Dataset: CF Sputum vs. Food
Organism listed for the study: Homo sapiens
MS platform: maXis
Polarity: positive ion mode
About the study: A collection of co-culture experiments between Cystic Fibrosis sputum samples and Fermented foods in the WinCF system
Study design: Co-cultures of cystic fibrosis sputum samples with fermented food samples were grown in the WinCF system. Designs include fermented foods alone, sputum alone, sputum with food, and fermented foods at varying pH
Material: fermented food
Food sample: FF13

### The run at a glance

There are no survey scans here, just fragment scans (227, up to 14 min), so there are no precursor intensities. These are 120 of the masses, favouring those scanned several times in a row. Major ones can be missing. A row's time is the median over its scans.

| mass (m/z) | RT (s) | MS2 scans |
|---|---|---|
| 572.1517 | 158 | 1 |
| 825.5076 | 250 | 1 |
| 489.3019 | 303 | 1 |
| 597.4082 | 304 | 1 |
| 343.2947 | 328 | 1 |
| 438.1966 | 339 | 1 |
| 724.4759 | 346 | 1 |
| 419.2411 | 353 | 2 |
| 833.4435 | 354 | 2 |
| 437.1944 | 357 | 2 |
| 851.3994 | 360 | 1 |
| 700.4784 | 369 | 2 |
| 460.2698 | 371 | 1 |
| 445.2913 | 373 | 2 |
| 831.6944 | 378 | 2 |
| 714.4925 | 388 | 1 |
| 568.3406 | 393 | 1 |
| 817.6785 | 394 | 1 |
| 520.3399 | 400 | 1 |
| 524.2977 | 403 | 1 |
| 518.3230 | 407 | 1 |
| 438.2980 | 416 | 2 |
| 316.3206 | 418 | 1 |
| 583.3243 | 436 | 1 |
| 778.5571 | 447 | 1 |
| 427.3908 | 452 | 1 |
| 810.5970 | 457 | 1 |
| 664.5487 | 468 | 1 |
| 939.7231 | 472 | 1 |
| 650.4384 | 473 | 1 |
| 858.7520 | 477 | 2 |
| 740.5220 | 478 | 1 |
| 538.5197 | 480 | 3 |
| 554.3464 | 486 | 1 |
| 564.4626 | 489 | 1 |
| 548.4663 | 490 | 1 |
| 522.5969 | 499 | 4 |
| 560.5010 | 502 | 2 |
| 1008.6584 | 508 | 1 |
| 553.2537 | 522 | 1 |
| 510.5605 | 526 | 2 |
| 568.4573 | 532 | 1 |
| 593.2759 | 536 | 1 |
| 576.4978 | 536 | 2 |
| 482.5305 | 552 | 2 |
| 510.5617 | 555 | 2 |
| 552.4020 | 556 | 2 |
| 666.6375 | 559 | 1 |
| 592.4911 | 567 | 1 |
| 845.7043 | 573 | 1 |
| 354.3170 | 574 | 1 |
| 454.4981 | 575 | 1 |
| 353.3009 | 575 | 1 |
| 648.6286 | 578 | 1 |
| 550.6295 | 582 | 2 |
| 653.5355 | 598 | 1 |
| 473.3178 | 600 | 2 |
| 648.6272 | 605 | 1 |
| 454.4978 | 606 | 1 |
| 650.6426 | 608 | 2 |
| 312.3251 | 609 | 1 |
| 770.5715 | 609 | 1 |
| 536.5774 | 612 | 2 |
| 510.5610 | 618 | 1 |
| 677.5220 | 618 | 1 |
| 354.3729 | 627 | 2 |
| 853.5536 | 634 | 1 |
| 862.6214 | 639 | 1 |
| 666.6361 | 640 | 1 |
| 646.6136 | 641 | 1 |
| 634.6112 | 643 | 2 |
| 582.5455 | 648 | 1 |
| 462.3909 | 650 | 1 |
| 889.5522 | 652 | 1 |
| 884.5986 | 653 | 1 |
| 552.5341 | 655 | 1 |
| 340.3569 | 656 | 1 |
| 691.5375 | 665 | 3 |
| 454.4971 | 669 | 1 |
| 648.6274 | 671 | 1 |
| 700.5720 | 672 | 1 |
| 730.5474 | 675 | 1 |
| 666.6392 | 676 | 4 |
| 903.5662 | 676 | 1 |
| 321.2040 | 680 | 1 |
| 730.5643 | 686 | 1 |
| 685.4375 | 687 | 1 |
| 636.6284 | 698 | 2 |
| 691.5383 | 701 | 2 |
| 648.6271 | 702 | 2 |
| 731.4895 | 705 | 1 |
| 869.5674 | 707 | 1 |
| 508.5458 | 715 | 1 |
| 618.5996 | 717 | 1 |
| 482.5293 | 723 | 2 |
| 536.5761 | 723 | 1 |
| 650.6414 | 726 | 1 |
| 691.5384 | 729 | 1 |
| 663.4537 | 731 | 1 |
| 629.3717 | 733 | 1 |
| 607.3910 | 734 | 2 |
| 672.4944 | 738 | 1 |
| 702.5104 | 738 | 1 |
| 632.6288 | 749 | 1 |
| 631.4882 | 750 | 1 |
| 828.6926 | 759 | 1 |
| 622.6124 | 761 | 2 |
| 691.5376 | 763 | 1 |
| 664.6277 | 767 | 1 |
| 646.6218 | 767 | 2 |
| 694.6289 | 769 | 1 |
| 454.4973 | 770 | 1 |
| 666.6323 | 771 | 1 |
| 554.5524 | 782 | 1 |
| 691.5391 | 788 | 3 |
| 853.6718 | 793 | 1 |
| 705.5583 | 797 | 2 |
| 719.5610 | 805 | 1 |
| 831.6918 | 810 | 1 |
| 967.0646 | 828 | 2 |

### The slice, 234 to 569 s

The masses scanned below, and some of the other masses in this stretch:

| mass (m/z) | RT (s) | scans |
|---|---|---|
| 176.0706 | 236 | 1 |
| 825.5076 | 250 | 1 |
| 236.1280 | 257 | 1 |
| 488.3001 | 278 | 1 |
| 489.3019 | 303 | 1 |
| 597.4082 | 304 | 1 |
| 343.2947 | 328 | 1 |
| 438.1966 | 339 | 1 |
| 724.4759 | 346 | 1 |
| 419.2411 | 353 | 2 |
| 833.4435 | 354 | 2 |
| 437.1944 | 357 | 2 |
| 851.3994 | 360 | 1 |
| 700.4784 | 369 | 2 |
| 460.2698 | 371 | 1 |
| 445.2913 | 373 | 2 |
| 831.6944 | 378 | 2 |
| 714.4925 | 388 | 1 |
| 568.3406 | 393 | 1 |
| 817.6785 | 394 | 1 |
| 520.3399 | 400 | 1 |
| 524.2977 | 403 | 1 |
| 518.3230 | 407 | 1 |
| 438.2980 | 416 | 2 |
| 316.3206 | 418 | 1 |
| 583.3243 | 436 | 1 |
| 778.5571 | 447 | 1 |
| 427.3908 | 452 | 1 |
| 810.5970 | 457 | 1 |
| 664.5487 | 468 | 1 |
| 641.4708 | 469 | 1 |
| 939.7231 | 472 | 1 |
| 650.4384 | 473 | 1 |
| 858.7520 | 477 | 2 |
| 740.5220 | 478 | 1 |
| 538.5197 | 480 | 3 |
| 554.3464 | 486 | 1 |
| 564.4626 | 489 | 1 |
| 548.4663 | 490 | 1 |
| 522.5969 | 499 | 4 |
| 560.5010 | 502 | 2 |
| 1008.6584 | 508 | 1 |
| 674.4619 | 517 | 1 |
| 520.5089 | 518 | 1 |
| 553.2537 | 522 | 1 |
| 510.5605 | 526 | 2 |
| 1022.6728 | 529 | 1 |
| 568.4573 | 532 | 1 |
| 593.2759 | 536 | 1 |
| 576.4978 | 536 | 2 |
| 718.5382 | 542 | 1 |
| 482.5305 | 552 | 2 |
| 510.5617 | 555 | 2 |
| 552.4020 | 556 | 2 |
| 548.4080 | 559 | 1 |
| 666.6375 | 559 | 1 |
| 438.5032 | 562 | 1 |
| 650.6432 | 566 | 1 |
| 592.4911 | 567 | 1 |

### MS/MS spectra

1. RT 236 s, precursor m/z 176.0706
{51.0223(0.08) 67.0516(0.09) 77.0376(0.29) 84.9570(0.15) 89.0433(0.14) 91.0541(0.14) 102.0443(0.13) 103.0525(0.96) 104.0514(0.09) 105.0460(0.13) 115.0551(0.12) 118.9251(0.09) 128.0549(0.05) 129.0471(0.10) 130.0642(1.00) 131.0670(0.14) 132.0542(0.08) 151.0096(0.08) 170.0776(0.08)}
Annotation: Composition C10H10NO2+; not identified further. Much of the strong signal is not assigned to this ion.

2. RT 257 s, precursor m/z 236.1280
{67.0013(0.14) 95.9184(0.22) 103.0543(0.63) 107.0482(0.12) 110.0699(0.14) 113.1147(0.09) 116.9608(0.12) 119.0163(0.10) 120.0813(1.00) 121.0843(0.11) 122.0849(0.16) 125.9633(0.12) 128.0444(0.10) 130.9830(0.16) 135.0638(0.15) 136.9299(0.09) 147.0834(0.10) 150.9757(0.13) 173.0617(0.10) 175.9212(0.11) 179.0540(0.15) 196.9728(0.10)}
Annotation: Likely formula C13H17NO3 ([M+H]+, ion C13H18NO3+). Much of the strong signal is not assigned to this ion.

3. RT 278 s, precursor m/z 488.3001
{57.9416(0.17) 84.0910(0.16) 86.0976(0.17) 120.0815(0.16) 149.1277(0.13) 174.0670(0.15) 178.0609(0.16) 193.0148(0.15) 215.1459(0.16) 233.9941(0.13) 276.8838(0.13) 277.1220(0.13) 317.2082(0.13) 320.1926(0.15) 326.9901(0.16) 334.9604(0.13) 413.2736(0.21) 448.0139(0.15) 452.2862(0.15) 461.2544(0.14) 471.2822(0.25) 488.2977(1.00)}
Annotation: Best ion formula, uncertain: C26H43NNaO6+. A better scan would help confirm this. Much of the strong signal is not assigned to this ion.

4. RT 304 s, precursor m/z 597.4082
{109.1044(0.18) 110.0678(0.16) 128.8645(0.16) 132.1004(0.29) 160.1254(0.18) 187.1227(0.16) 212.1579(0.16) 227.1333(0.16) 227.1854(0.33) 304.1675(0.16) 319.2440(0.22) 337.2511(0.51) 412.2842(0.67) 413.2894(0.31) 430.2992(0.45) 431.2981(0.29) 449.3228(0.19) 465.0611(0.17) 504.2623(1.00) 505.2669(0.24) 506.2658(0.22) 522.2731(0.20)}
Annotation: Not annotated.

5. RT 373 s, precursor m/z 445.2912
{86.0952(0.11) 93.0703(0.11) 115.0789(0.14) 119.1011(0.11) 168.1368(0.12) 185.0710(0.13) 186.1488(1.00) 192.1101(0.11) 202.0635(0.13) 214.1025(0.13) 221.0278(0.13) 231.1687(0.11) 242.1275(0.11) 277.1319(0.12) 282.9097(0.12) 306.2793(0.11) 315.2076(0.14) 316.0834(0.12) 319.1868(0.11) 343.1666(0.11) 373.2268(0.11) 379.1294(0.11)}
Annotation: Best ion formula, uncertain: C22H41N2O7+.
Fragment ions: 93.0703 C7H9+; 185.0710 C11H9N2O+; 186.1488 C10H20NO2+; 202.0635 C12H10O3+•; 242.1275 C11H18N2O4+•; 306.2793 C20H36NO+; 315.2076 C19H27N2O2+; 319.1868 C14H27N2O6+; 373.2268 C22H31NO4+•
Structure candidates for C22H40N2O7 [M+H]+, most likely first: 0.18 Subenniatin A, CC(C)C(O)C(=O)N(C)C(C(=O)OC(C(=O)N(C)C(C(=O)O)C(C)C)C(C)C)C(C)C; 0.08 CC(C)CC(O)C(=O)NC(C(=O)OC(C(=O)NC(CC(C)C)C(=O)O)C(C)C)C(C)C; 0.03 CCCCCCNC(CCC(=O)O)C(=O)OC(=O)C(CCC(=O)O)NCCCCCC; 0.71 not listed

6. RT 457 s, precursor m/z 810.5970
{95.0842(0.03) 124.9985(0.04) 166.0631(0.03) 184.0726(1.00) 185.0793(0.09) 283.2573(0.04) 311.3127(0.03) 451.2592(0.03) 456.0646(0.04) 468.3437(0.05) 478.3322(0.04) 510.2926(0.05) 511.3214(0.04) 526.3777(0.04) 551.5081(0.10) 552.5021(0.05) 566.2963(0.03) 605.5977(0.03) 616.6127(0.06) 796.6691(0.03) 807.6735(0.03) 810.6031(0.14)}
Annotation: Fragments are those of a phosphatidylcholine. Mass fits PC 38:4, C46H84NO8P, as [M+H]+.
Fragment ions: 468.3437 C23H51NO6P+; 511.3214 C28H48O6P+; 551.5081 C38H65NO+•; 552.5021 C34H66NO4+; 810.6031 C46H85NO8P+ precursor

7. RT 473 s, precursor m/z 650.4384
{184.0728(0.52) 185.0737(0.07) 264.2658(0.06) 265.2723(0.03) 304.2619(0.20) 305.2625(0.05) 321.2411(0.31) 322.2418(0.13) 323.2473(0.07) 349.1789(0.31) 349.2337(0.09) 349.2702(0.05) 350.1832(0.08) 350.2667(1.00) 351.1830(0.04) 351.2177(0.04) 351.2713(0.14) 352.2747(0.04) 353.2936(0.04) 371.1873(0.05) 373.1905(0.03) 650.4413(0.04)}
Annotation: Tentatively the lipid PC 25:1;O (C33H64NO9P, [M+H]+).

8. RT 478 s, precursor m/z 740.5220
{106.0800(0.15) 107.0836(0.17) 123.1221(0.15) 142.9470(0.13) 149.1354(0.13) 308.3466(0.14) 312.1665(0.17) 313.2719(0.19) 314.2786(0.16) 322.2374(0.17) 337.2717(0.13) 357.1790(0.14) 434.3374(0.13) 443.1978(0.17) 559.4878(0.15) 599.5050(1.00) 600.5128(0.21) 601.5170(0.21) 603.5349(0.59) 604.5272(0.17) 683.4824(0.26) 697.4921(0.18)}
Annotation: phosphatidylethanolamine; PE 36:4; C41H74NO8P; [M+H]+.
Fragment ions: 322.2374 C19H32NO3+; 599.5050 C39H67O4+; 600.5128 C35H71NO4P+; 601.5170 C39H69O4+; 603.5349 C39H71O4+

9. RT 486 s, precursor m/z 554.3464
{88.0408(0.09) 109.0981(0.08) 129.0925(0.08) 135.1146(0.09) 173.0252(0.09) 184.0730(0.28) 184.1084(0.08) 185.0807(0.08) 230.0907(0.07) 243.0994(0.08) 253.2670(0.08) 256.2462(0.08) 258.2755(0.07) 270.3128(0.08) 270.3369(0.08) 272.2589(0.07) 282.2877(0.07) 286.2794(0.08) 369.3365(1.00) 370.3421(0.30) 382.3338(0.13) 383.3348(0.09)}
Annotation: Probably LPS 20:0, C26H52NO9P, as [M+H]+.
Fragment ions: 185.0807 C9H13O4+; 243.0994 C8H20O6P+; 272.2589 C16H34NO2+; 369.3365 C23H45O3+; 382.3338 C23H44NO3+

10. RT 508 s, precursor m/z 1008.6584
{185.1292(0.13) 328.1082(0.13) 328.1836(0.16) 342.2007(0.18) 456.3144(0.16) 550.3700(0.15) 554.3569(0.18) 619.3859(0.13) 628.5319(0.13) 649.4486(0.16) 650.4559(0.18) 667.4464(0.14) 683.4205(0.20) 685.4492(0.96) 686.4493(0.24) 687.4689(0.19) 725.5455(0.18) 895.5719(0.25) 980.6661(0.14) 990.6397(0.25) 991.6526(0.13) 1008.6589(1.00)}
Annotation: Likely Surfactin A, CC(C)CCCCCCCC1CC(=O)NC(CCC(=O)O)C(=O)NC(CC(C)C)C(=O)NC(CC(C)C)C(=O)NC(C(C)C)C(=O)NC(CC(=O)O)C(=O)NC(CC(C)C)C(=O)NC(CC(C)C)C(=O)O1 or a close isomer (C51H89N7O13, [M+H]+). Class: Peptidomimetics.
Fragment ions: 185.1292 C9H17N2O2+; 328.1082 C20H14N3O2+; 328.1836 C10H26N5O7+; 650.4559 C39H60N3O5+; 667.4464 C38H59N4O6+; 895.5719 C45H79N6O12+; 980.6661 C50H90N7O12+ (loss of CO); 1008.6589 C51H90N7O13+ precursor
Structure candidates for C51H89N7O13 [M+H]+, most likely first: 0.10 Surfactin A, CC(C)CCCCCCCC1CC(=O)NC(CCC(=O)O)C(=O)NC(CC(C)C)C(=O)NC(CC(C)C)C(=O)NC(C(C)C)C(=O)NC(CC(=O)O)C(=O)NC(CC(C)C)C(=O)NC(CC(C)C)C(=O)O1; 0.05 CCC(C)CCCCCCC1CC(=O)NC(CCC(=O)O)C(=O)NC(CC(C)C)C(=O)NC(CC(C)C)C(=O)NC(C(C)C)C(=O)NC(CC(=O)O)C(=O)NC(CC(C)C)C(=O)NC(CC(C)C)C(=O)O1; 0.04 COC(=O)CCC1NC(=O)CC(CCCCCCC(C)C)OC(=O)C(C(C)C)NC(=O)C(CC(C)C)NC(=O)C(CC(=O)OC)NC(=O)C(C(C)C)NC(=O)C(CC(C)C)NC(=O)C(CC(C)C)NC1=O; 0.81 not listed

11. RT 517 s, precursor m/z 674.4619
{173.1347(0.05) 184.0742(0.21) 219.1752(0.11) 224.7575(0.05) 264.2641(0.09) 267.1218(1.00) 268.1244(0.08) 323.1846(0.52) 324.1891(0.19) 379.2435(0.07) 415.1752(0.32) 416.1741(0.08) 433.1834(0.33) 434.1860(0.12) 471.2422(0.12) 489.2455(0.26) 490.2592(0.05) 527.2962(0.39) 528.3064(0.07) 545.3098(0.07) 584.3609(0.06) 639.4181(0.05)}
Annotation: Tentatively CC(C)(C)c1cc(CCC(=O)OCC(CO)(CO)COC(=O)CCc2cc(C(C)(C)C)c(O)c(C(C)(C)C)c2)cc(C(C)(C)C)c1O (C39H60O8, [M+NH4]+). Class: Benzene and substituted derivatives. A better scan would help confirm this.
Fragment ions: 219.1752 C15H23O+; 267.1218 C14H19O5+; 323.1846 C18H27O5+; 545.3098 C31H45O8+
Structure candidates for C39H60O8 [M+NH4]+, most likely first: 0.64 CC(C)(C)c1cc(CCC(=O)OCC(CO)(CO)COC(=O)CCc2cc(C(C)(C)C)c(O)c(C(C)(C)C)c2)cc(C(C)(C)C)c1O; 0.36 not listed

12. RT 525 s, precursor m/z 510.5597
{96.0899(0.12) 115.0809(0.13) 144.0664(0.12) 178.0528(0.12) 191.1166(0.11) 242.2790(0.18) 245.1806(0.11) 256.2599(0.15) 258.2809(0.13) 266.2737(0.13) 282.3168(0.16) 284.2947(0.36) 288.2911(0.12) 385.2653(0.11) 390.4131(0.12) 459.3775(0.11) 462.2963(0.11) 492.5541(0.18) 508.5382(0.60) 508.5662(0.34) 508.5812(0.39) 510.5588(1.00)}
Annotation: Best ion formula, uncertain: C34H72NO+. A better scan would help confirm this. Much of the strong signal is not assigned to this ion.

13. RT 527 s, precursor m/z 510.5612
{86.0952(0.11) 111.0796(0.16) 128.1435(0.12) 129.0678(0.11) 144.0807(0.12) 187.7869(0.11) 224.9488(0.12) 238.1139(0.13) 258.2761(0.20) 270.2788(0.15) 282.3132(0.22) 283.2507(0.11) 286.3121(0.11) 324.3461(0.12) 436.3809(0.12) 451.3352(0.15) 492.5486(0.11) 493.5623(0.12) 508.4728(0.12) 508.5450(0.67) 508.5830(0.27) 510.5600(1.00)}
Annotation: Best ion formula, uncertain: C34H72NO+.

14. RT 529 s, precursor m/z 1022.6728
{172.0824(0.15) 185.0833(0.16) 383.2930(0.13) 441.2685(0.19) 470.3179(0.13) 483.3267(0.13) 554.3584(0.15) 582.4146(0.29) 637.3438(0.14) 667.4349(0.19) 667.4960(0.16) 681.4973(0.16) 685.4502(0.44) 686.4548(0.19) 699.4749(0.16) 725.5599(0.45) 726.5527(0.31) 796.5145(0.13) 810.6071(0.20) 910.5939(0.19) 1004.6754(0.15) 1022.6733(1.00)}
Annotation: Likely formula C52H91N7O13 ([M+H]+, ion C52H92N7O13+). Class: Peptidomimetics.
Fragment ions: 172.0824 C5H10N5O2+; 185.0833 C10H9N4+; 667.4349 C39H59N2O7+; 699.4749 C32H67N4O12+; 910.5939 C50H80N5O10+; 1022.6733 C52H92N7O13+ precursor

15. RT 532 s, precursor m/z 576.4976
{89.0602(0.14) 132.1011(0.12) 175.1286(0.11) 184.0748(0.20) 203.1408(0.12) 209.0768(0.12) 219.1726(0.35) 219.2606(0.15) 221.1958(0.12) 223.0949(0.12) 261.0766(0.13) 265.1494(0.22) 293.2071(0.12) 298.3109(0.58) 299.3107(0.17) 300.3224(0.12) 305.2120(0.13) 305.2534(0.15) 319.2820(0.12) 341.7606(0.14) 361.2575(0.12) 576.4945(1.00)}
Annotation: Fragments with one fitting formula: 89.0602 C4H9O2+.

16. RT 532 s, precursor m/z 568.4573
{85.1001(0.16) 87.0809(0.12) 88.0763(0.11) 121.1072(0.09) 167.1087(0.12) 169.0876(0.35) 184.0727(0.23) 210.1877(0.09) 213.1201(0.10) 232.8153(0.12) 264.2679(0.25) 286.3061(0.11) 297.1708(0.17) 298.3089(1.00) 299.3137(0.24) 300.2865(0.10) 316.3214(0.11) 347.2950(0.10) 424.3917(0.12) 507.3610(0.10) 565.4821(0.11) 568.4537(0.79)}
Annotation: Fragments with one fitting formula: 88.0763 C4H10NO+, 87.0809 C5H11O+.

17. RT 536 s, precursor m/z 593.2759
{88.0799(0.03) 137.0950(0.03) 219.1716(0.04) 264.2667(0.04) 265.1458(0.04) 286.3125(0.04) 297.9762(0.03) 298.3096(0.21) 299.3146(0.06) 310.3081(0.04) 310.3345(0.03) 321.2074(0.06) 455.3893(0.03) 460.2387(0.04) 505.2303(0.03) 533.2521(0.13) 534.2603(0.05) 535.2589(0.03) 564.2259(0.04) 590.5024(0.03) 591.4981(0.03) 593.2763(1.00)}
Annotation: Best ion formula, uncertain: C35H37N4O5+. A better scan would help confirm this.

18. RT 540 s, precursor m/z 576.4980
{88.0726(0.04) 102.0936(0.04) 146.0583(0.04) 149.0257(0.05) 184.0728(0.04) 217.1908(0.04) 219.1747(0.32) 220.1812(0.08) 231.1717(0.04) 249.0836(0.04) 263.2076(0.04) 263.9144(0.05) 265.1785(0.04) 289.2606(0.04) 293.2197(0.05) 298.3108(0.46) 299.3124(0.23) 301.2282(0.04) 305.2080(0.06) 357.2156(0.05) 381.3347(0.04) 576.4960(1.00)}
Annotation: Best ion formula, uncertain: C36H66NO4+.
Fragment ions: 219.1747 C15H23O+; 298.3108 C19H40NO+; 576.4960 C36H66NO4+ precursor

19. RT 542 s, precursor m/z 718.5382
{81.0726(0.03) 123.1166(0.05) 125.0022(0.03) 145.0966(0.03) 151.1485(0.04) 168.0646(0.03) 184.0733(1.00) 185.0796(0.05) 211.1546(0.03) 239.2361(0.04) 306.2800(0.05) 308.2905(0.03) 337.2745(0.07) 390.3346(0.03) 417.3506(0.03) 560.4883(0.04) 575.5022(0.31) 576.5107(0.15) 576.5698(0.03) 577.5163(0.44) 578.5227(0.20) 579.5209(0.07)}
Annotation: Composition C39H77NO8P+; not identified further. Class: Glycerophospholipids.
Fragment ions: 123.1166 C9H15+; 151.1485 C11H19+; 306.2800 C20H36NO+; 337.2745 C21H37O3+; 575.5022 C37H67O4+; 576.5107 C33H71NO4P+

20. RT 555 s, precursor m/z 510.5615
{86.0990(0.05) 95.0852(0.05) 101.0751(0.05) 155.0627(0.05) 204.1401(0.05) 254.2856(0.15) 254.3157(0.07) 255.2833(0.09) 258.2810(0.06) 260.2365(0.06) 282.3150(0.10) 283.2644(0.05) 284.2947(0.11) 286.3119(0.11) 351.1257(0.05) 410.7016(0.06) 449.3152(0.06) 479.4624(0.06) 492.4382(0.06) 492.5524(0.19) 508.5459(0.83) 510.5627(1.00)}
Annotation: Best ion formula, uncertain: C34H72NO+.

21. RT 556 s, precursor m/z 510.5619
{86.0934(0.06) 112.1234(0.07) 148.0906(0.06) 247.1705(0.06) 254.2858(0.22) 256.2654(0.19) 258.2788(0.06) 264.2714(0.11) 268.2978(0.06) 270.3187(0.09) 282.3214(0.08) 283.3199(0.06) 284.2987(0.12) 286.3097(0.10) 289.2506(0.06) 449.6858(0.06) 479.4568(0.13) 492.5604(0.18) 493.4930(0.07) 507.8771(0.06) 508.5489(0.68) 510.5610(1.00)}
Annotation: Composition C34H72NO+; not identified further. A better scan would help confirm this.

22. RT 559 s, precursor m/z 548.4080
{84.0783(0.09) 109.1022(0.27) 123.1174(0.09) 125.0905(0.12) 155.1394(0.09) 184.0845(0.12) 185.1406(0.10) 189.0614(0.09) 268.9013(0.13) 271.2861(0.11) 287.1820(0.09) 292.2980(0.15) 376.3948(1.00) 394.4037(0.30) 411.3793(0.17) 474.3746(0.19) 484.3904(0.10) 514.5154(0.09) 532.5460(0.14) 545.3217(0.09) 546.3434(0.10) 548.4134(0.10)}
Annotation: Composition C29H59NO6P+; not identified further. Class: Glycerophospholipids.
Fragment ions: 109.1022 C8H13+; 123.1174 C9H15+; 376.3948 C26H50N+; 394.4037 C26H52NO+; 484.3904 C28H55NO3P+ (loss of CH2O2 + H2O); 548.4134 C29H59NO6P+ precursor

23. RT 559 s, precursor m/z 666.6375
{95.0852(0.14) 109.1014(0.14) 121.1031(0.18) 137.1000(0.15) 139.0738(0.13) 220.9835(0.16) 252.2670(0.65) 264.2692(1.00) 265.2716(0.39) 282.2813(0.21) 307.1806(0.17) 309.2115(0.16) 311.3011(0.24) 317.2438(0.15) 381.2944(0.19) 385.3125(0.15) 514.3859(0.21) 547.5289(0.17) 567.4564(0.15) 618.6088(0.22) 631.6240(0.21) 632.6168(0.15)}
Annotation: Probably Cer 42:1;O3, C42H83NO4, as [M+H]+.

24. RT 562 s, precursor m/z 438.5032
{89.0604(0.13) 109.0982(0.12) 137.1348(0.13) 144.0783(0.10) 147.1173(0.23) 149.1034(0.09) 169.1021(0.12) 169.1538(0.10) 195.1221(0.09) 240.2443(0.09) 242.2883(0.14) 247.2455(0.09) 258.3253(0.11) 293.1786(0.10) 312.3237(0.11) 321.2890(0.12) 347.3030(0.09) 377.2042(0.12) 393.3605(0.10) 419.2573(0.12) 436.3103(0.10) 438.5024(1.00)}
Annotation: Best ion formula, uncertain: C30H64N+.

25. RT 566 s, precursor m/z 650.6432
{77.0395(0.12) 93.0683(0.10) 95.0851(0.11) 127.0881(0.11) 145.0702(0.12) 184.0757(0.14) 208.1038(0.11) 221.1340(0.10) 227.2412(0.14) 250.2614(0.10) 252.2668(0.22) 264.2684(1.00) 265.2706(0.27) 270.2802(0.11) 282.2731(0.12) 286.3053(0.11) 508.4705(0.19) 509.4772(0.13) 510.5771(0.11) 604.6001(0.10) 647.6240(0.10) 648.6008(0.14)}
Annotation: Likely formula C42H83NO3 ([M+H]+, ion C42H84NO3+).

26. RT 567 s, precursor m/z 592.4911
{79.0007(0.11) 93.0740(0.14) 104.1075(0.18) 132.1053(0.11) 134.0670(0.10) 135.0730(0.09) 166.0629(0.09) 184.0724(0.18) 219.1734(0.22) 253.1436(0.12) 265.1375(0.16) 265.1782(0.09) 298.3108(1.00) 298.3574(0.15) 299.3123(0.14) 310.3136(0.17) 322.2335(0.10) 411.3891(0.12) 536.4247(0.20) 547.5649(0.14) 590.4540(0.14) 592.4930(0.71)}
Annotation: Fragments with one fitting formula: 104.1075 C5H14NO+.

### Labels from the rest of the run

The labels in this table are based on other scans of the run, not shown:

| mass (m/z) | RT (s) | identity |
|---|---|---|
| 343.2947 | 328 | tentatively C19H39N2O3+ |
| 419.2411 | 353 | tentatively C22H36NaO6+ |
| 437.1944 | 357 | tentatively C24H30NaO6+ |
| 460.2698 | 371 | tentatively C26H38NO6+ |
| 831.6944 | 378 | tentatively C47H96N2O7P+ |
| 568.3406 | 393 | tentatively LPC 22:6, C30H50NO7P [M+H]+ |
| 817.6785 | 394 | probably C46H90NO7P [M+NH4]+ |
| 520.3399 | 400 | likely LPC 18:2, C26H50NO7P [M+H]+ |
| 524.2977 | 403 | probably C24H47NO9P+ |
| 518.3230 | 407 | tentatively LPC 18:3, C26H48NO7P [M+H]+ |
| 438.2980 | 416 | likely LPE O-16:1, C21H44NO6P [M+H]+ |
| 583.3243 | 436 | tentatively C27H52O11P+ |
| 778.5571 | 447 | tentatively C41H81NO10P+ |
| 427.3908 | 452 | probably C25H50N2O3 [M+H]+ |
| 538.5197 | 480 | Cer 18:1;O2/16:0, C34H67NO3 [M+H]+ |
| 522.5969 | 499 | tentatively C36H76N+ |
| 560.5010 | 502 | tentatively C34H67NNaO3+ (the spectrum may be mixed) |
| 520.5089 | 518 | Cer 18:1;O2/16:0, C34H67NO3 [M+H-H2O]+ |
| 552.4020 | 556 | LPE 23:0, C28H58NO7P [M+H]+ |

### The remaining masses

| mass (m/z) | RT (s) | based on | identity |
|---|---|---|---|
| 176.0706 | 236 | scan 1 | probably C10H10NO2+ (the spectrum may be mixed) |
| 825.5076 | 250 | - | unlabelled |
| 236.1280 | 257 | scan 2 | probably C13H17NO3 [M+H]+ (the spectrum may be mixed) |
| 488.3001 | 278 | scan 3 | tentatively C26H43NNaO6+ (the spectrum may be mixed) |
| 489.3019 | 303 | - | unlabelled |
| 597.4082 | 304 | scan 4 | unlabelled |
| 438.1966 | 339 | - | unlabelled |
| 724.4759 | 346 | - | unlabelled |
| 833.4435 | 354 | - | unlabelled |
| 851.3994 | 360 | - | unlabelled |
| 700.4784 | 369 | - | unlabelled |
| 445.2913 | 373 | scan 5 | tentatively C22H41N2O7+ |
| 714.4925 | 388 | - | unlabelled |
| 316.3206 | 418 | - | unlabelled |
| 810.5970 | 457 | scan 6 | PC 38:4, C46H84NO8P [M+H]+ |
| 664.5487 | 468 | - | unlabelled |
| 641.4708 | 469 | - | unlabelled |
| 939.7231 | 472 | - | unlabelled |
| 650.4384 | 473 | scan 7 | tentatively PC 25:1;O, C33H64NO9P [M+H]+ |
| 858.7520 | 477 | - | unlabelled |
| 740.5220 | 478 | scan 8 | PE 36:4, C41H74NO8P [M+H]+ |
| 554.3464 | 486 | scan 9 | likely LPS 20:0, C26H52NO9P [M+H]+ |
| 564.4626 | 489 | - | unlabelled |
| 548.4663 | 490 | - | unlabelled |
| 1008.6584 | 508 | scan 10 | likely Surfactin A or an isomer, C51H89N7O13 [M+H]+ |
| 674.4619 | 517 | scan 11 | tentatively CC(C)(C)c1cc(CCC(=O)OCC(CO)(CO)COC(=O)CCc2cc(C(C)(C)C)c(O)c(C(C)(C)C)c2)cc(C(C)(C)C)c1O, C39H60O8 [M+NH4]+, usually a lab contaminant |
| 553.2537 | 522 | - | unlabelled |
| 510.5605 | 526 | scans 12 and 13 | tentatively C34H72NO+ (the spectrum may be mixed) |
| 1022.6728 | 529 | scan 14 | probably C52H91N7O13 [M+H]+ |
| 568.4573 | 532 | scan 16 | unlabelled |
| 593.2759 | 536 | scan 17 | tentatively C35H37N4O5+ |
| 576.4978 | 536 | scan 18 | tentatively C36H66NO4+ |
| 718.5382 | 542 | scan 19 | C39H77NO8P+ |
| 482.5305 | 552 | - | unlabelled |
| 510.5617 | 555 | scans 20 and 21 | tentatively C34H72NO+ |
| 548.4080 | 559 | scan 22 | C29H59NO6P+ |
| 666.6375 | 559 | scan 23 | likely Cer 42:1;O3, C42H83NO4 [M+H]+ |
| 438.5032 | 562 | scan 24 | tentatively C30H64N+ |
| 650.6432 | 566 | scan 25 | probably C42H83NO3 [M+H]+ |
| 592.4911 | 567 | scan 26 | unlabelled |